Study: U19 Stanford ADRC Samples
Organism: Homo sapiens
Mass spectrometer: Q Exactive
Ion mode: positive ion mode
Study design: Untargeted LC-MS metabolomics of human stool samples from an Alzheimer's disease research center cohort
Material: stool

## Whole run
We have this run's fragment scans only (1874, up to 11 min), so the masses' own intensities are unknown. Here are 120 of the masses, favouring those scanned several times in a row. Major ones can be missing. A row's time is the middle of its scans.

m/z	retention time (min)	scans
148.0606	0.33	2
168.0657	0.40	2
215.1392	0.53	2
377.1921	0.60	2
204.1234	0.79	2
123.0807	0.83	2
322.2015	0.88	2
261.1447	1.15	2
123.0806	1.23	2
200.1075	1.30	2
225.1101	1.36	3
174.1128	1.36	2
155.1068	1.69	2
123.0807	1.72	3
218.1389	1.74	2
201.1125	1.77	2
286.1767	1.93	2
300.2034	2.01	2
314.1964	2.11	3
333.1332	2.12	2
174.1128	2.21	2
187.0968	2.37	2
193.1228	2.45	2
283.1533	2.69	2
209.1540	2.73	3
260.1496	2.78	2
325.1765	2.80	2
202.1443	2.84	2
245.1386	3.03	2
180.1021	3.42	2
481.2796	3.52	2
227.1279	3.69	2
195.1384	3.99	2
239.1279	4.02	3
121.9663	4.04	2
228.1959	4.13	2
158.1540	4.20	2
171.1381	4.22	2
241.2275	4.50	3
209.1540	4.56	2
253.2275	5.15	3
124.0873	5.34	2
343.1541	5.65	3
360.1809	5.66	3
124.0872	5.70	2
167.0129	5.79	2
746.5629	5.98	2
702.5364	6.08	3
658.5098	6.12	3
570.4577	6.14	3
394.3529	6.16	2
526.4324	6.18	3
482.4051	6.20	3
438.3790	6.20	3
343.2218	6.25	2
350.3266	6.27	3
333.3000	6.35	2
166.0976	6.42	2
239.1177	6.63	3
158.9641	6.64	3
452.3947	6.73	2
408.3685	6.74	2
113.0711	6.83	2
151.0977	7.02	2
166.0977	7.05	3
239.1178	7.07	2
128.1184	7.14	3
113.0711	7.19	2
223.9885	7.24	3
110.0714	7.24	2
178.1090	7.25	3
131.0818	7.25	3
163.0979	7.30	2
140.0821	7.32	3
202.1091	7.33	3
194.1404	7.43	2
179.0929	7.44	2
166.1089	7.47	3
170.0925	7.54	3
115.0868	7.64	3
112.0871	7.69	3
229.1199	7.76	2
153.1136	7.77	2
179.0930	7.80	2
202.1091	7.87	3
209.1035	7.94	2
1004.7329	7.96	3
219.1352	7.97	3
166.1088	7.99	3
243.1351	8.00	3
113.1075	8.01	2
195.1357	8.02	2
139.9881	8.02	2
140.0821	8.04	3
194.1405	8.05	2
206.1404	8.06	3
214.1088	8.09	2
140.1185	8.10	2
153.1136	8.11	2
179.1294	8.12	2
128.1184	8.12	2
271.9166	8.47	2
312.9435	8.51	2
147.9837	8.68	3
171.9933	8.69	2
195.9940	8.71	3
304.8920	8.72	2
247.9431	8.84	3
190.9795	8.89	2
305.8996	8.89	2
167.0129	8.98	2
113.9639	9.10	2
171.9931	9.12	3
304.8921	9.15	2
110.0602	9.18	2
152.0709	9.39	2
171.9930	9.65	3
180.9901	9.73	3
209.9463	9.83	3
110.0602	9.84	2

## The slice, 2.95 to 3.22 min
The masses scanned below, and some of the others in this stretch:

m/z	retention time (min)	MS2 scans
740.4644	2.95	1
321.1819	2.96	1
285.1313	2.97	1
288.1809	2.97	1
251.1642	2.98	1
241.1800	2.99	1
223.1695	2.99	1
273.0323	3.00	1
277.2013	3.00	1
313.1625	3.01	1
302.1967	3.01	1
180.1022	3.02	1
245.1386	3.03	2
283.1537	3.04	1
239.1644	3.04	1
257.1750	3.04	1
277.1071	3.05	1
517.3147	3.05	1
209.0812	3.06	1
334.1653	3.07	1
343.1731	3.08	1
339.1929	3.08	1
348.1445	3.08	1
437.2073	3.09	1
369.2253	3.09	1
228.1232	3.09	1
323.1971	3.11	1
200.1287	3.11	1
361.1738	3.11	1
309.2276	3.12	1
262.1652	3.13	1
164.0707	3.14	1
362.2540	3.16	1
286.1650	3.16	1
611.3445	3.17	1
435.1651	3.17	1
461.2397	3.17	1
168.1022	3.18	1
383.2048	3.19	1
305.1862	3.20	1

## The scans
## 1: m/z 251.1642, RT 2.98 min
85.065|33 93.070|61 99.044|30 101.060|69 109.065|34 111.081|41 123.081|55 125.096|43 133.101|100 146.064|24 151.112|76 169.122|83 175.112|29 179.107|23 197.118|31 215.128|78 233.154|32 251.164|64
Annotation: Composition C15H23O3+; not identified further.
Assigned peaks: m/z 251.164 C15H23O3+ (precursor) | m/z 233.154 C15H21O2+ (H2O lost) | m/z 197.118 C11H17O3+ (C4H6 lost) | m/z 179.107 C11H15O2+ (C4H8O lost) | m/z 175.112 C12H15O+ (C3H8O2 lost) | m/z 169.122 C10H17O2+ (C5H6O lost) | m/z 151.112 C10H15O+ (C5H8O2 lost) | m/z 133.101 C10H13+ (C5H10O3 lost) | m/z 125.096 C8H13O+ (C7H10O2 lost) | m/z 123.081 C8H11O+ (C7H12O2 lost) | m/z 111.081 C7H11O+ (C8H12O2 lost) | m/z 109.065 C7H9O+ (C8H14O2 lost) | m/z 101.060 C5H9O2+ (C10H14O lost) | m/z 99.044 C5H7O2+ (C10H16O lost) | m/z 93.070 C7H9+ (C8H14O3 lost) | m/z 85.065 C5H9O+ (C10H14O2 lost)

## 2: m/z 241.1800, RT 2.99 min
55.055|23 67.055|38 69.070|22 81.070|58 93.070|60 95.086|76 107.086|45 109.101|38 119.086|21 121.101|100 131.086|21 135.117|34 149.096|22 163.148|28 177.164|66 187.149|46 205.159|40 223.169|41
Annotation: Composition C14H25O3+; not identified further.
Assigned peaks: m/z 223.169 C14H23O2+ (H2O lost) | m/z 205.159 C14H21O+ (2 H2O lost) | m/z 187.149 C14H19+ (3 H2O lost) | m/z 177.164 C13H21+ (CH2O2 + H2O lost) | m/z 163.148 C12H19+ (C2H6O3 lost) | m/z 135.117 C10H15+ (C4H10O3 lost) | m/z 131.086 C10H11+ | m/z 121.101 C9H13+ (C5H12O3 lost) | m/z 119.086 C9H11+ | m/z 109.101 C8H13+ (C6H12O3 lost) | m/z 107.086 C8H11+ (C6H14O3 lost) | m/z 95.086 C7H11+ (C7H14O3 lost) | m/z 93.070 C7H9+ (C7H16O3 lost) | m/z 81.070 C6H9+ (C8H16O3 lost) | m/z 69.070 C5H9+ (C9H16O3 lost) | m/z 67.055 C5H7+ (C9H18O3 lost) | m/z 55.055 C4H7+ (C10H18O3 lost)

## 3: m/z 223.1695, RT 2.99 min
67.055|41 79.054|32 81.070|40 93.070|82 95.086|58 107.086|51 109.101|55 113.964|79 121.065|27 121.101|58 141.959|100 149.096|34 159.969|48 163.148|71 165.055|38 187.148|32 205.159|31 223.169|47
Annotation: Composition C14H23O2+; not identified further.
Assigned peaks: m/z 223.169 C14H23O2+ (precursor) | m/z 205.159 C14H21O+ (H2O lost) | m/z 187.148 C14H19+ (2 H2O lost) | m/z 163.148 C12H19+ (C2H4O2 lost) | m/z 149.096 C10H13O+ (C4H10O lost) | m/z 121.101 C9H13+ (C5H10O2 lost) | m/z 121.065 C8H9O+ (C6H14O lost) | m/z 109.101 C8H13+ (C6H10O2 lost) | m/z 107.086 C8H11+ (C6H12O2 lost) | m/z 95.086 C7H11+ (C7H12O2 lost) | m/z 93.070 C7H9+ (C7H14O2 lost) | m/z 81.070 C6H9+ (C8H14O2 lost) | m/z 79.054 C6H7+ (C8H16O2 lost) | m/z 67.055 C5H7+ (C9H16O2 lost)

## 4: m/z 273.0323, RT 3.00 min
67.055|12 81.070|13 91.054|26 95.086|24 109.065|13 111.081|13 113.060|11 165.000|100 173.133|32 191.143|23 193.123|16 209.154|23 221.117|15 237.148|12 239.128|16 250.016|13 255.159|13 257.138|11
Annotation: By mass alone: 91.054 C7H7+, 67.055 C5H7+. No confident formula. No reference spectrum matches.

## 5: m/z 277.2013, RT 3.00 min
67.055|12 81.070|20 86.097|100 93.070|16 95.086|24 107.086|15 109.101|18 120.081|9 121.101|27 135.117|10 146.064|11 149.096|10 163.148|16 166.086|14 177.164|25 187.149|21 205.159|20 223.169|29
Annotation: Losses from the precursor: 3 H2O to 223.169. By mass alone: 120.081 C8H10N+, 86.097 C5H12N+, 67.055 C5H7+. No confident formula. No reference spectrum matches.

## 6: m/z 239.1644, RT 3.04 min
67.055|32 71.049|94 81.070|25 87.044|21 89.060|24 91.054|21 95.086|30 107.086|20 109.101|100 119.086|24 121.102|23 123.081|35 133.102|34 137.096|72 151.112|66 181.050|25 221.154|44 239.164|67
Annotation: Composition C14H23O3+; not identified further.
Assigned peaks: m/z 239.164 C14H23O3+ (precursor) | m/z 221.154 C14H21O2+ (H2O lost) | m/z 151.112 C10H15O+ (C4H8O2 lost) | m/z 137.096 C9H13O+ (C5H10O2 lost) | m/z 133.102 C10H13+ (C4H10O3 lost) | m/z 123.081 C8H11O+ (C6H12O2 lost) | m/z 121.102 C9H13+ (C5H10O3 lost) | m/z 119.086 C9H11+ (C5H12O3 lost) | m/z 109.101 C8H13+ (C6H10O3 lost) | m/z 107.086 C8H11+ (C6H12O3 lost) | m/z 95.086 C7H11+ (C7H12O3 lost) | m/z 91.054 C7H7+ (C7H16O3 lost) | m/z 87.044 C4H7O2+ (C10H16O lost) | m/z 81.070 C6H9+ (C8H14O3 lost) | m/z 71.049 C4H7O+ (C10H16O2 lost) | m/z 67.055 C5H7+ (C9H16O3 lost)

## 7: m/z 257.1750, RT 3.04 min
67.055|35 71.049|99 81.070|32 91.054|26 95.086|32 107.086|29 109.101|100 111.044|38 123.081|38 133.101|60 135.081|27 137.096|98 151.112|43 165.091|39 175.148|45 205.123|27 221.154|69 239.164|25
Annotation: Composition C14H25O4+; not identified further.
Assigned peaks: m/z 239.164 C14H23O3+ (H2O lost) | m/z 221.154 C14H21O2+ (2 H2O lost) | m/z 205.123 C13H17O2+ | m/z 175.148 C13H19+ | m/z 151.112 C10H15O+ (C4H10O3 lost) | m/z 137.096 C9H13O+ (C5H12O3 lost) | m/z 135.081 C9H11O+ | m/z 133.101 C10H13+ | m/z 123.081 C8H11O+ (C6H14O3 lost) | m/z 111.044 C6H7O2+ (C8H18O2 lost) | m/z 109.101 C8H13+ (C6H12O4 lost) | m/z 107.086 C8H11+ (C6H14O4 lost) | m/z 95.086 C7H11+ (C7H14O4 lost) | m/z 91.054 C7H7+ | m/z 81.070 C6H9+ (C8H16O4 lost) | m/z 71.049 C4H7O+ (C10H18O3 lost) | m/z 67.055 C5H7+ (C9H18O4 lost)

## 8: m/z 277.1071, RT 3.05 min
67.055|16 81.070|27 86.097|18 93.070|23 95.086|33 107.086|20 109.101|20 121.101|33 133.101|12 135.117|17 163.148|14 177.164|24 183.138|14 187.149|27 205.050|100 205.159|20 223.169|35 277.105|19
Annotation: By mass alone: 135.117 C10H15+, 133.101 C10H13+, 121.101 C9H13+, 109.101 C8H13+, 107.086 C8H11+, 95.086 C7H11+, 93.070 C7H9+, 86.097 C5H12N+, 81.070 C6H9+, 67.055 C5H7+. No confident formula. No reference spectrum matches.

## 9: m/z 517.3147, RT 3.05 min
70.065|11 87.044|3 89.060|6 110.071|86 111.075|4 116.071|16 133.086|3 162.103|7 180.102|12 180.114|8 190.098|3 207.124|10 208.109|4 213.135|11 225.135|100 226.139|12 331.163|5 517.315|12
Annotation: By mass alone: 162.103 C9H12N3+, 116.071 C5H10NO2+, 110.071 C5H8N3+, 89.060 C4H9O2+, 70.065 C4H8N+. No confident formula. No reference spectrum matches.

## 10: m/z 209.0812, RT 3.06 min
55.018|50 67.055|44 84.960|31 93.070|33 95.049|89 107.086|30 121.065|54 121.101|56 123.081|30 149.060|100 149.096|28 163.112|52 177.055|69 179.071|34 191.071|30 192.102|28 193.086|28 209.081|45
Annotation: Composition C11H13O4+; not identified further.
Assigned peaks: m/z 209.081 C11H13O4+ (precursor) | m/z 191.071 C11H11O3+ (H2O lost) | m/z 179.071 C10H11O3+ (CH2O lost) | m/z 177.055 C10H9O3+ (CH4O lost) | m/z 149.060 C9H9O2+ (C2H4O2 lost) | m/z 123.081 C8H11O+ (C3H2O3 lost) | m/z 121.101 C9H13+ (C2O4 lost) | m/z 121.065 C8H9O+ (C3H4O3 lost) | m/z 107.086 C8H11+ (C3H2O4 lost) | m/z 95.049 C6H7O+ (C5H6O3 lost) | m/z 93.070 C7H9+ (C4H4O4 lost) | m/z 67.055 C5H7+ (C6H6O4 lost) | m/z 55.018 C3H3O+ (C8H10O3 lost)

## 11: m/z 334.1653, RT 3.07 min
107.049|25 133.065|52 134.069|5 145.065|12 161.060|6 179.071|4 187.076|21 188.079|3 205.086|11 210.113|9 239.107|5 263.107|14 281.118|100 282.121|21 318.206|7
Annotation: C18H24NO5+; most likely C18H20O5 as [M+NH4]+. No structure assigned.
Assigned peaks: m/z 281.118 C18H17O3+ (2 H2O + NH3 lost) | m/z 263.107 C18H15O2+ | m/z 239.107 C16H15O2+ | m/z 210.113 C11H16NO3+ (C7H8O2 lost) | m/z 205.086 C12H13O3+ (C6H11NO2 lost) | m/z 187.076 C12H11O2+ (C6H13NO3 lost) | m/z 161.060 C10H9O2+ (C8H15NO3 lost) | m/z 145.065 C10H9O+ (C8H15NO4 lost) | m/z 133.065 C9H9O+ | m/z 107.049 C7H7O+

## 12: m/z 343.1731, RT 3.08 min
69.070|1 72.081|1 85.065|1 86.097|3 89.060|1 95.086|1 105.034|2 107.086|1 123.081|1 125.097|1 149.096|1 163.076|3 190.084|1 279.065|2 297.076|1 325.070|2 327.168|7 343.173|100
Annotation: By mass alone: 149.096 C10H13O+, 125.097 C8H13O+, 123.081 C8H11O+, 107.086 C8H11+, 95.086 C7H11+, 89.060 C4H9O2+, 86.097 C5H12N+, 85.065 C5H9O+, 72.081 C4H10N+, 69.070 C5H9+. No confident formula. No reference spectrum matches.

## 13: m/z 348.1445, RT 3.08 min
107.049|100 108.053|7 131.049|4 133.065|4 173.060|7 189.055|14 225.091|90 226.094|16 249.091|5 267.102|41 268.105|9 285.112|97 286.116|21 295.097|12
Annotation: C18H22NO6+; most likely C18H18O6 as [M+NH4]+. No structure assigned.
Assigned peaks: m/z 295.097 C18H15O4+ (2 H2O + NH3 lost) | m/z 285.112 C17H17O4+ (CH5NO2 lost) | m/z 267.102 C17H15O3+ | m/z 249.091 C17H13O2+ | m/z 225.091 C15H13O2+ (C3H9NO4 lost) | m/z 189.055 C11H9O3+ (C7H13NO3 lost) | m/z 173.060 C11H9O2+ (C7H13NO4 lost) | m/z 133.065 C9H9O+ | m/z 131.049 C9H7O+ | m/z 107.049 C7H7O+

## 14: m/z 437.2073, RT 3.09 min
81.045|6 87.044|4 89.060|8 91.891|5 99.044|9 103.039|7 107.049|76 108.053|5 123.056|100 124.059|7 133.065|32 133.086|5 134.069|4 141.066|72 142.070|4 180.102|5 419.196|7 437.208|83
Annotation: Best ion formula, uncertain: C25H29N2O5+.
Assigned peaks: m/z 437.208 C25H29N2O5+ (precursor) | m/z 419.196 C25H27N2O4+ (H2O lost) | m/z 180.102 C10H14NO2+ | m/z 141.066 C6H9N2O2+ | m/z 133.065 C9H9O+ | m/z 123.056 C6H7N2O+ | m/z 107.049 C7H7O+ | m/z 103.039 C4H7O3+ | m/z 99.044 C5H7O2+ | m/z 87.044 C4H7O2+ | m/z 81.045 C4H5N2+

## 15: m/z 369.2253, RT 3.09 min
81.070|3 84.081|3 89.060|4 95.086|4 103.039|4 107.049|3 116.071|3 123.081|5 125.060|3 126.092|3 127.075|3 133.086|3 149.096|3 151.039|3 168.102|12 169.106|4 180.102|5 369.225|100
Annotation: By mass alone: 149.096 C10H13O+, 133.086 C6H13O3+, 127.075 C7H11O2+, 126.092 C7H12NO+, 125.060 C7H9O2+, 123.081 C8H11O+, 116.071 C5H10NO2+, 107.049 C7H7O+, 103.039 C4H7O3+, 95.086 C7H11+, 89.060 C4H9O2+, 84.081 C5H10N+, 81.070 C6H9+. No confident formula. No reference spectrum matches.

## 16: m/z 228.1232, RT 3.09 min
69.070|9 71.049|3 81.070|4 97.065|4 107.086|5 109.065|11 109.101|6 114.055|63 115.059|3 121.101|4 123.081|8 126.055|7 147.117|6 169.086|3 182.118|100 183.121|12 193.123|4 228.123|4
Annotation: C11H18NO4+; most likely C11H17NO4 as [M+H]+. No structure assigned. Likely class: Carboxylic acids and derivatives.
Possible structures for C11H17NO4 [M+H]+ (probability): CCC(C)C(C(=O)O)N1C(=O)CC(C)C1=O: 20% | other: 80%
Assigned peaks: m/z 228.123 C11H18NO4+ (precursor) | m/z 182.118 C10H16NO2+ (CH2O2 lost) | m/z 126.055 C6H8NO2+ (C5H10O2 lost) | m/z 123.081 C8H11O+ (C3H7NO3 lost) | m/z 121.101 C9H13+ (C2H5NO4 lost) | m/z 114.055 C5H8NO2+ (C6H10O2 lost) | m/z 109.101 C8H13+ (C3H5NO4 lost) | m/z 109.065 C7H9O+ (C4H9NO3 lost) | m/z 107.086 C8H11+ (C3H7NO4 lost) | m/z 81.070 C6H9+ (C5H9NO4 lost) | m/z 69.070 C5H9+ (C6H9NO4 lost)

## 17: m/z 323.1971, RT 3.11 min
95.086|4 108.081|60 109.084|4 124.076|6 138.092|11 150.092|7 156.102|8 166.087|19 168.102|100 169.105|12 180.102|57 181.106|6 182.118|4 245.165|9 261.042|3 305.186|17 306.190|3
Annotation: Best ion formula, uncertain: C17H27N2O4+.
Assigned peaks: m/z 305.186 C17H25N2O3+ (H2O lost) | m/z 245.165 C15H21N2O+ (C2H6O3 lost) | m/z 182.118 C10H16NO2+ (C7H11NO2 lost) | m/z 180.102 C10H14NO2+ (C7H13NO2 lost) | m/z 168.102 C9H14NO2+ (C8H13NO2 lost) | m/z 166.087 C9H12NO2+ (C8H15NO2 lost) | m/z 156.102 C8H14NO2+ (C9H13NO2 lost) | m/z 150.092 C9H12NO+ (C8H15NO3 lost) | m/z 138.092 C8H12NO+ (C9H15NO3 lost) | m/z 124.076 C7H10NO+ (C10H17NO3 lost) | m/z 108.081 C7H10N+ | m/z 95.086 C7H11+

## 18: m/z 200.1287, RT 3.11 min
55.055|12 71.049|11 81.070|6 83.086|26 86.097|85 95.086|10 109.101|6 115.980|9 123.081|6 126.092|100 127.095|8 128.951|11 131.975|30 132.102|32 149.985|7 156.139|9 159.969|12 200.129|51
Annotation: Composition C10H18NO3+; not identified further.
Assigned peaks: m/z 200.129 C10H18NO3+ (precursor) | m/z 156.139 C9H18NO+ (CO2 lost) | m/z 132.102 C6H14NO2+ (C4H4O lost) | m/z 126.092 C7H12NO+ (C3H6O2 lost) | m/z 123.081 C8H11O+ (C2H7NO2 lost) | m/z 109.101 C8H13+ (C2H5NO3 lost) | m/z 95.086 C7H11+ (C3H7NO3 lost) | m/z 86.097 C5H12N+ (C5H6O3 lost) | m/z 83.086 C6H11+ (C4H7NO3 lost) | m/z 81.070 C6H9+ (C4H9NO3 lost) | m/z 71.049 C4H7O+ (C6H11NO2 lost) | m/z 55.055 C4H7+ (C6H11NO3 lost)

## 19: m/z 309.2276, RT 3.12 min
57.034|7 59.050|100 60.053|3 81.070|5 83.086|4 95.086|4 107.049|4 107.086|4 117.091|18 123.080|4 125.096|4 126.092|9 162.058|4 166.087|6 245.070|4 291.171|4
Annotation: C15H33O6+; most likely C15H32O6 as [M+H]+. No structure assigned. Likely class: Organooxygen compounds.
Possible structures for C15H32O6 [M+H]+ (probability): PPG (5), CC(O)COC(C)COC(C)COC(C)COC(C)CO: 28% | CC(O)COCC(C)OC(C)COCC(C)OC(C)CO: 8% | CC(O)COC(C)COCC(C)OCC(C)OCC(C)O: 4% | OCCCOCCCOCCCOCCCOCCCO: 3% | other: 57%
Assigned peaks: m/z 117.091 C6H13O2+ (C9H20O4 lost) | m/z 107.086 C8H11+ | m/z 83.086 C6H11+ | m/z 81.070 C6H9+ | m/z 59.050 C3H7O+ | m/z 57.034 C3H5O+

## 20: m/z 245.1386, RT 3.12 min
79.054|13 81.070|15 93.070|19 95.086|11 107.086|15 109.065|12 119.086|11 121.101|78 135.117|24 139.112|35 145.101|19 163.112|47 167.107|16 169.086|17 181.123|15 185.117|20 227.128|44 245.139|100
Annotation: Composition C12H21O5+; not identified further.
Assigned peaks: m/z 245.139 C12H21O5+ (precursor) | m/z 227.128 C12H19O4+ (H2O lost) | m/z 185.117 C10H17O3+ (C2H4O2 lost) | m/z 181.123 C11H17O2+ (CH2O2 + H2O lost) | m/z 169.086 C9H13O3+ (C3H8O2 lost) | m/z 167.107 C10H15O2+ (C2H6O3 lost) | m/z 163.112 C11H15O+ | m/z 145.101 C11H13+ | m/z 139.112 C9H15O+ (C3H6O4 lost) | m/z 135.117 C10H15+ (C2H6O5 lost) | m/z 121.101 C9H13+ (C3H8O5 lost) | m/z 119.086 C9H11+ | m/z 109.065 C7H9O+ (C5H12O4 lost) | m/z 107.086 C8H11+ (C4H10O5 lost) | m/z 95.086 C7H11+ (C5H10O5 lost) | m/z 93.070 C7H9+ (C5H12O5 lost) | m/z 81.070 C6H9+ (C6H12O5 lost) | m/z 79.054 C6H7+ (C6H14O5 lost)

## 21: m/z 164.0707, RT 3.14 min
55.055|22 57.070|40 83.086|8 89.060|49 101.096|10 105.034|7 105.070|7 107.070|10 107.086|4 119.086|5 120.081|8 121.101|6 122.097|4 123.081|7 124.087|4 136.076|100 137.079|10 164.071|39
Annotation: Composition C9H10NO2+; not identified further.
Assigned peaks: m/z 164.071 C9H10NO2+ (precursor) | m/z 136.076 C8H10NO+ (CO lost) | m/z 120.081 C8H10N+ (CO2 lost) | m/z 105.070 C8H9+ (CHNO2 lost) | m/z 105.034 C7H5O+ (C2H5NO lost) | m/z 55.055 C4H7+ (C5H3NO2 lost)

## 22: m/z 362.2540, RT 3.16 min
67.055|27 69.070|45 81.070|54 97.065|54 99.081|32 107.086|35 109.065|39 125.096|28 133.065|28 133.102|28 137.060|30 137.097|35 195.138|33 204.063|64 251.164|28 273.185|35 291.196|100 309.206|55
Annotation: C18H36NO6+; most likely C18H32O6 as [M+NH4]+. No structure assigned.
Possible structures for C18H32O6 [M+NH4]+ (probability): delta14-9-PhytoF, CCC(O)C=CC(O)C1CC(O)C(CCCCCCCC(=O)O)O1: 7% | delta14-10-PhytoF, CCC(O)C=CC1OC(C(O)CCCCCCCC(=O)O)CC1O: 6% | FA 18:2+4O, CCC(O)C1CC(O)C(C=CC(O)CCCCCCCC(=O)O)O1: 6% | delta10-13-PhytoF, CCC1OC(C(O)C=CC(O)CCCCCCCC(=O)O)CC1O: 5% | other: 76%
Assigned peaks: m/z 309.206 C18H29O4+ (2 H2O + NH3 lost) | m/z 291.196 C18H27O3+ | m/z 273.185 C18H25O2+ | m/z 251.164 C15H23O3+ | m/z 195.138 C12H19O2+ | m/z 137.097 C9H13O+ | m/z 137.060 C8H9O2+ | m/z 133.102 C10H13+ | m/z 133.065 C9H9O+ | m/z 125.096 C8H13O+ | m/z 109.065 C7H9O+ | m/z 107.086 C8H11+ | m/z 99.081 C6H11O+ | m/z 97.065 C6H9O+ | m/z 81.070 C6H9+ | m/z 69.070 C5H9+ | m/z 67.055 C5H7+

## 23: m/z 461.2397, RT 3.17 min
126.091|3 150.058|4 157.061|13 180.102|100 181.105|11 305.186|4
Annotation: By mass alone: 157.061 C6H9N2O3+. Candidate ion formulas, none certain: C23H33N4O6+, score 0.33. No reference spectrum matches.

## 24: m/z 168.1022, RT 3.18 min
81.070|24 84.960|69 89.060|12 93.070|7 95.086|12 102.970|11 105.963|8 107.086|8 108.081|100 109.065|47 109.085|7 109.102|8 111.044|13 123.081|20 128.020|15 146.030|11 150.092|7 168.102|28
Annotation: C9H14NO2+; most likely C9H13NO2 as [M+H]+. No structure assigned.
Assigned peaks: m/z 168.102 C9H14NO2+ (precursor) | m/z 150.092 C9H12NO+ (H2O lost) | m/z 123.081 C8H11O+ (CH3NO lost) | m/z 111.044 C6H7O2+ (C3H7N lost) | m/z 109.102 C8H13+ (CHNO2 lost) | m/z 109.065 C7H9O+ (C2H5NO lost) | m/z 108.081 C7H10N+ (C2H4O2 lost) | m/z 107.086 C8H11+ (CH3NO2 lost) | m/z 95.086 C7H11+ (C2H3NO2 lost) | m/z 93.070 C7H9+ (C2H5NO2 lost) | m/z 81.070 C6H9+ (C3H5NO2 lost)

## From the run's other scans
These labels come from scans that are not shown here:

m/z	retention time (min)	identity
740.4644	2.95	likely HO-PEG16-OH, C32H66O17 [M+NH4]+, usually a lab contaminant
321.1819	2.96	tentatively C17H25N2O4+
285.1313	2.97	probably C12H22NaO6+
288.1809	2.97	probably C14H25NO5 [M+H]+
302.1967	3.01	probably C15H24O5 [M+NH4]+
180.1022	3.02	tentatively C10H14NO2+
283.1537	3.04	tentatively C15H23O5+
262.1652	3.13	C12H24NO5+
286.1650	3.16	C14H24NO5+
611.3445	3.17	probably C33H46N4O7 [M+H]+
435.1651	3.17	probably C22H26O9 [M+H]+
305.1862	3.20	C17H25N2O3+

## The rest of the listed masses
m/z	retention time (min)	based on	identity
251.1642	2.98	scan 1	C15H23O3+
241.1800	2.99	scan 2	C14H25O3+
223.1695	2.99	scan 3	C14H23O2+
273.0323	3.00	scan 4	unknown
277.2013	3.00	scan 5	unknown
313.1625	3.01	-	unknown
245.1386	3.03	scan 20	C12H21O5+
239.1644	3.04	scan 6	C14H23O3+
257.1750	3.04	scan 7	C14H25O4+
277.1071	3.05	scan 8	unknown
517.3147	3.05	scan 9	unknown
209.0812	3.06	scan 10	C11H13O4+
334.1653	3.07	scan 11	probably C18H20O5 [M+NH4]+
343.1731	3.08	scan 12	unknown
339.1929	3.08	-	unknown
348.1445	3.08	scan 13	probably C18H18O6 [M+NH4]+
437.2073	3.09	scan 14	tentatively C25H29N2O5+
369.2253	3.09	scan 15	unknown
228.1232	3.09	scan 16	probably C11H17NO4 [M+H]+
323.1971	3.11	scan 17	tentatively C17H27N2O4+
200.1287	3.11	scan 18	C10H18NO3+
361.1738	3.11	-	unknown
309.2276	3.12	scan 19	probably C15H32O6 [M+H]+
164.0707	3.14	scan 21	C9H10NO2+
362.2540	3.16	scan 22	probably C18H32O6 [M+NH4]+
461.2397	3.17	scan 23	unknown
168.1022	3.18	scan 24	probably C9H13NO2 [M+H]+
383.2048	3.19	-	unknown